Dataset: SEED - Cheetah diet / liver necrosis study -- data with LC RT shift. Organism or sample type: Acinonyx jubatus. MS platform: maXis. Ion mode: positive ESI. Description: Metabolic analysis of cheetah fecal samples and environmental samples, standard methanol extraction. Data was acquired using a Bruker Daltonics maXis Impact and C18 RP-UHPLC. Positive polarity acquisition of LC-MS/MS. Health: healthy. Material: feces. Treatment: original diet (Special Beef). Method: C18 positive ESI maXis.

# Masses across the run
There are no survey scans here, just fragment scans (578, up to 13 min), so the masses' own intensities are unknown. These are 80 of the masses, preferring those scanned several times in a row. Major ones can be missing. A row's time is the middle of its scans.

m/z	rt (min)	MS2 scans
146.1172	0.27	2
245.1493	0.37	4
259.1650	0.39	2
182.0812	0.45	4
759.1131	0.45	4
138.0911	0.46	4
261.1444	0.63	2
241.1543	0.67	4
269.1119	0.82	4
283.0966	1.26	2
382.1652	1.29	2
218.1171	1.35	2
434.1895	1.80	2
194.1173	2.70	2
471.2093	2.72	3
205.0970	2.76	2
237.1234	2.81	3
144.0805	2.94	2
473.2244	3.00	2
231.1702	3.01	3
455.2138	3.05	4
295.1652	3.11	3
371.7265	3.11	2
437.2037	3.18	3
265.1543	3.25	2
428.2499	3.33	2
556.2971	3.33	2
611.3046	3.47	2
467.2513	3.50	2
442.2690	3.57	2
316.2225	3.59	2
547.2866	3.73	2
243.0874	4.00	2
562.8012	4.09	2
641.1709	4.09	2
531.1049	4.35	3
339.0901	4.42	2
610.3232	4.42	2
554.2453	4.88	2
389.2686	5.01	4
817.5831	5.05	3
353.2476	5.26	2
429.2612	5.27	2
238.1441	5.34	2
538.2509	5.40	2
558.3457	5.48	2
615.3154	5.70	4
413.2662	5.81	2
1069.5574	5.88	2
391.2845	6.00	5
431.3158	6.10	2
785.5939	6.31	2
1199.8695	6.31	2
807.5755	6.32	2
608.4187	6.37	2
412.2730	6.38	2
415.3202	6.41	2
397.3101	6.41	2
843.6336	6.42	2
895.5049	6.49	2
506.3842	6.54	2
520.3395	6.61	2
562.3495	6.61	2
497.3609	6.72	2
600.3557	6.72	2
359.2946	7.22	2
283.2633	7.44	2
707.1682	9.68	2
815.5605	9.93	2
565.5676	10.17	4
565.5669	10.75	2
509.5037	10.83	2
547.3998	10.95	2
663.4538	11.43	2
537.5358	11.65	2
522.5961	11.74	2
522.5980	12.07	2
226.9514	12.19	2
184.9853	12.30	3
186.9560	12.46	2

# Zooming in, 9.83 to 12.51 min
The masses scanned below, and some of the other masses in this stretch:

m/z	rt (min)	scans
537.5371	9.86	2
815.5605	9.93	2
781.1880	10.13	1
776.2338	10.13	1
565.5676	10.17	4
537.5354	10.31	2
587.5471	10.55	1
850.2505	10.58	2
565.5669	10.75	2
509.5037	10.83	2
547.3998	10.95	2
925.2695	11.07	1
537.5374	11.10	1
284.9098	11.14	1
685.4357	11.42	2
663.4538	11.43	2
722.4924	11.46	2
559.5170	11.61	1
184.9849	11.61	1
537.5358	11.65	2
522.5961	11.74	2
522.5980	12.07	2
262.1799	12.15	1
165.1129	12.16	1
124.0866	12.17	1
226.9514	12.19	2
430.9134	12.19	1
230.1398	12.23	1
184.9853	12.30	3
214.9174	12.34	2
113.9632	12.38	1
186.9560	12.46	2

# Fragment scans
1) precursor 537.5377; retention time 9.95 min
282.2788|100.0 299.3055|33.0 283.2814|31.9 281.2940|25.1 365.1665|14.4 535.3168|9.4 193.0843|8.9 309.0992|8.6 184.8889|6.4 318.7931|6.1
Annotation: Ion C34H69N2O2+, likely [M+H]+ of C34H68N2O2; structure open. A better scan would help confirm this.
Candidates for C34H68N2O2 [M+H]+, with the chance of each:
- N-[2-(hexadecanoylamino)ethyl]hexadecanamide, CCCCCCCCCCCCCCCC(=O)NCCNC(=O)CCCCCCCCCCCCCCC: 0.48
- 2-hexyl-N-[2-(2-hexyldecanoylamino)ethyl]decanamide, CCCCCCCCC(CCCCCC)C(=O)NCCNC(=O)C(CCCCCC)CCCCCCCC: 0.03
- other: 0.49
Assigned peaks:
- 281.2940 C18H37N2+
- 282.2788 C18H36NO+
- 299.3055 C18H39N2O+

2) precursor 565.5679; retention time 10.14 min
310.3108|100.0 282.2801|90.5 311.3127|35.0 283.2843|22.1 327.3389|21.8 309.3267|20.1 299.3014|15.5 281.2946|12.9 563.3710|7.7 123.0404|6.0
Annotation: [M+H]+ of C36H72N2O2; probably N-[2-(hexadecanoylamino)ethyl]octadecanamide, CCCCCCCCCCCCCCCCCC(=O)NCCNC(=O)CCCCCCCCCCCCCCC or a near isomer.

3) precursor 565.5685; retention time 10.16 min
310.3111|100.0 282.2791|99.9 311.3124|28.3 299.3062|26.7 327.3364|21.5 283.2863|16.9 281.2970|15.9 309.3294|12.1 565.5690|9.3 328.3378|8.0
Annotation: [M+H]+ of C36H72N2O2; probably N-[2-(hexadecanoylamino)ethyl]octadecanamide, CCCCCCCCCCCCCCCCCC(=O)NCCNC(=O)CCCCCCCCCCCCCCC or a near isomer. Class: Fatty Acyls.
Assigned peaks:
- 282.2791 C18H36NO+
- 299.3062 C18H39N2O+
- 310.3111 C20H40NO+
- 327.3364 C20H43N2O+
- 565.5690 C36H73N2O2+ (precursor)

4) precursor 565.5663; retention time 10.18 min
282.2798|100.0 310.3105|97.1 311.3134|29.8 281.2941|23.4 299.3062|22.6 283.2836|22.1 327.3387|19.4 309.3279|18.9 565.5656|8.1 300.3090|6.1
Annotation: Ion formula probably C36H73N2O2+. The call may need more than this one scan.
Candidates for C36H72N2O2 [M+H]+, with the chance of each:
- N-[2-(hexadecanoylamino)ethyl]octadecanamide, CCCCCCCCCCCCCCCCCC(=O)NCCNC(=O)CCCCCCCCCCCCCCC: 0.11
- CCCCCCCCCCCCCCCC(=O)NCCN(CC)C(=O)CCCCCCCCCCCCCCC (in silico): 0.05
- other: 0.84
Assigned peaks:
- 281.2941 C18H37N2+
- 282.2798 C18H36NO+
- 299.3062 C18H39N2O+
- 310.3105 C20H40NO+
- 565.5656 C36H73N2O2+ (precursor)

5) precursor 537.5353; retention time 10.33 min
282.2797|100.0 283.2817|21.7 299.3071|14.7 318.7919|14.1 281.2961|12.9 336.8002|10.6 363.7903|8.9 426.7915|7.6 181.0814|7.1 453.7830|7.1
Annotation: [M+H]+ of C34H68N2O2; a weak lead is N-[2-(hexadecanoylamino)ethyl]hexadecanamide, CCCCCCCCCCCCCCCC(=O)NCCNC(=O)CCCCCCCCCCCCCCC or something close to it.
Assigned peaks:
- 282.2797 C18H36NO+

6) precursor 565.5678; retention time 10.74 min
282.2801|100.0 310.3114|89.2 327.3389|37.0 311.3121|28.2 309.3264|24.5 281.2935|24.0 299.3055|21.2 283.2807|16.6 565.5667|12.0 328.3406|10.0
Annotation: Composition C36H73N2O2+; not identified further. A better scan would help confirm this.

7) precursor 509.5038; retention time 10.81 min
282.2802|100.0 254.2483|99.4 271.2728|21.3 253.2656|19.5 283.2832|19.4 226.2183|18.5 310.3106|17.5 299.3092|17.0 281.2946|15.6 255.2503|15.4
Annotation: Composition C32H65N2O2+; not identified further. A better scan would help confirm this.

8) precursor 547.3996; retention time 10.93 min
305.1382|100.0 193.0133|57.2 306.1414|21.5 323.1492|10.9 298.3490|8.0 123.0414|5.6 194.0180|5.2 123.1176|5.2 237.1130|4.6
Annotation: Ion C33H55O6+, likely [M+H]+ of C33H54O6; structure open. Class: Benzene and substituted derivatives.
Candidates for C33H54O6 [M+H]+, with the chance of each:
- Tris(2-ethylhexyl)trimellitate, CCCCC(CC)COC(=O)c1ccc(C(=O)OCC(CC)CCCC)c(C(=O)OCC(CC)CCCC)c1: 0.27
- trioctyl benzene-1,2,4-tricarboxylate, CCCCCCCCOC(=O)c1ccc(C(=O)OCCCCCCCC)c(C(=O)OCCCCCCCC)c1: 0.19
- tris(6-methylheptyl) benzene-1,2,4-tricarboxylate, CC(C)CCCCCOC(=O)c1ccc(C(=O)OCCCCCC(C)C)c(C(=O)OCCCCCC(C)C)c1: 0.05
- trioctan-2-yl benzene-1,2,4-tricarboxylate, CCCCCCC(C)OC(=O)c1ccc(C(=O)OC(C)CCCCCC)c(C(=O)OC(C)CCCCCC)c1: 0.04
- other: 0.45
Assigned peaks:
- 123.1176 C9H15+
- 193.0133 C9H5O5+
- 305.1382 C17H21O5+
- 323.1492 C17H23O6+

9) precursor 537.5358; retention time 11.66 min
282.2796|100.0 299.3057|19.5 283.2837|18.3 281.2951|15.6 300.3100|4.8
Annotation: [M+H]+ of C34H68N2O2; a weak lead is N-[2-(hexadecanoylamino)ethyl]hexadecanamide, CCCCCCCCCCCCCCCC(=O)NCCNC(=O)CCCCCCCCCCCCCCC or something close to it. Class: Fatty Acyls.
Assigned peaks:
- 281.2951 C18H37N2+
- 282.2796 C18H36NO+
- 299.3057 C18H39N2O+

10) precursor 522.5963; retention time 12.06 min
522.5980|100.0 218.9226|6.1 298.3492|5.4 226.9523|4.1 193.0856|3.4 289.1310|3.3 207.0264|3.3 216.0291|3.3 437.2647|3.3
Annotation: Ion formula probably C36H76N+. A better scan would help confirm this.

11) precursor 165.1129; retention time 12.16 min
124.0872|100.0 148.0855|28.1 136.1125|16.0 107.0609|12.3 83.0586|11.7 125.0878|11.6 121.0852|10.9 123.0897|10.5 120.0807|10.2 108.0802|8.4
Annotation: Composition C8H13N4+; not identified further. A better scan would help confirm this.
Assigned peaks:
- 107.0609 C6H7N2+ (loss of C2H6N2)
- 108.0802 C7H10N+ (loss of CH3N3)
- 124.0872 C6H10N3+ (loss of C2H3N)

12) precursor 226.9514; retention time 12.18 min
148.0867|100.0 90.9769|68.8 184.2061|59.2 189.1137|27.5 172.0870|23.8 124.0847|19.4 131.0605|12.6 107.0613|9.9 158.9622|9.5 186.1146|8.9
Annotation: Likely salt cluster ion. A better scan would help confirm this.

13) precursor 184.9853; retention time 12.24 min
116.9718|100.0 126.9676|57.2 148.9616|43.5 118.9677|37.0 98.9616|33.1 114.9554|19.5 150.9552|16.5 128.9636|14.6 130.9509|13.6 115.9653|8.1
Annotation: Likely inorganic or metal-containing ion.

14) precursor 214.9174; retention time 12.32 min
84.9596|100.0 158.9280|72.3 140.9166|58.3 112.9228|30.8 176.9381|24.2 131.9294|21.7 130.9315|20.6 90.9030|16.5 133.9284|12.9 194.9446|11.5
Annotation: Likely inorganic or metal-containing ion.

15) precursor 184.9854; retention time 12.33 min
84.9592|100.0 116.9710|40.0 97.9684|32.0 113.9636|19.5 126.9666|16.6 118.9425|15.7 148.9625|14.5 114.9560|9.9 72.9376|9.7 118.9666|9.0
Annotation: Likely inorganic or metal-containing ion.

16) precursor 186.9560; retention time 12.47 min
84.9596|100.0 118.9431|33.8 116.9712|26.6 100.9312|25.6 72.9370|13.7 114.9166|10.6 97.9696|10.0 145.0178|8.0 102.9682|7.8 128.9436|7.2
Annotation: Likely inorganic or metal-containing ion.

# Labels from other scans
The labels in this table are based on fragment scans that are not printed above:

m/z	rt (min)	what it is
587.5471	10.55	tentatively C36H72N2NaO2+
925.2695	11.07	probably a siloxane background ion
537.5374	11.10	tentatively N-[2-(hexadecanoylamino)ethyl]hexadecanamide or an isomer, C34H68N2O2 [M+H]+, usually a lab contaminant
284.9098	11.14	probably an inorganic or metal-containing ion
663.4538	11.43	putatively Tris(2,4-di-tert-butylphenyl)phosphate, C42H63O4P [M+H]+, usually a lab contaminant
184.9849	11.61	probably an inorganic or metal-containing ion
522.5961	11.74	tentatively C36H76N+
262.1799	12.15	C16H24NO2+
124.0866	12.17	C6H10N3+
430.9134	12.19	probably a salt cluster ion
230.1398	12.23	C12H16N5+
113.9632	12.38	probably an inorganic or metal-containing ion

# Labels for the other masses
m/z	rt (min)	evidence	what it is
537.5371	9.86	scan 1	probably C34H68N2O2 [M+H]+
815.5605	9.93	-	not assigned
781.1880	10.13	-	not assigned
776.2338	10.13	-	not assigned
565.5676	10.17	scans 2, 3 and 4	likely N-[2-(hexadecanoylamino)ethyl]octadecanamide or an isomer, C36H72N2O2 [M+H]+, usually a lab contaminant
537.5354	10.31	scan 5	tentatively N-[2-(hexadecanoylamino)ethyl]hexadecanamide or an isomer, C34H68N2O2 [M+H]+, usually a lab contaminant
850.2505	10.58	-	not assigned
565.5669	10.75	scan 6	probably C36H73N2O2+
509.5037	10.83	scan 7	probably C32H65N2O2+
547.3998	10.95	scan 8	probably C33H54O6 [M+H]+
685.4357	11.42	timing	probably [M+Na]+ of the molecule that gives 663.4538 (putatively Tris(2,4-di-tert-butylphenyl)phosphate), usually a lab contaminant
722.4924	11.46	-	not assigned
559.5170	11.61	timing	probably [M+Na]+ of the molecule that gives 537.5358 (tentatively N-[2-(hexadecanoylamino)ethyl]hexadecanamide or an isomer), usually a lab contaminant
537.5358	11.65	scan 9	tentatively N-[2-(hexadecanoylamino)ethyl]hexadecanamide or an isomer, C34H68N2O2 [M+H]+, usually a lab contaminant
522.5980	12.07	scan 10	tentatively C36H76N+
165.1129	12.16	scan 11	probably C8H13N4+
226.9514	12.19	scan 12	probably a salt cluster ion
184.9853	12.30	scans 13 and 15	probably an inorganic or metal-containing ion
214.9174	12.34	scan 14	probably an inorganic or metal-containing ion
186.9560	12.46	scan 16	probably an inorganic or metal-containing ion

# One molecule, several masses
- At 11.43 min, 2 masses probably come from one molecule, putatively Tris(2,4-di-tert-butylphenyl)phosphate (C42H63O4P), usually a lab contaminant: 663.4538 [M+H]+ and 685.4357 [M+Na]+.
- At 11.65 min, 2 masses probably come from one molecule, tentatively N-[2-(hexadecanoylamino)ethyl]hexadecanamide or an isomer (C34H68N2O2), usually a lab contaminant: 537.5358 [M+H]+ and 559.5170 [M+Na]+.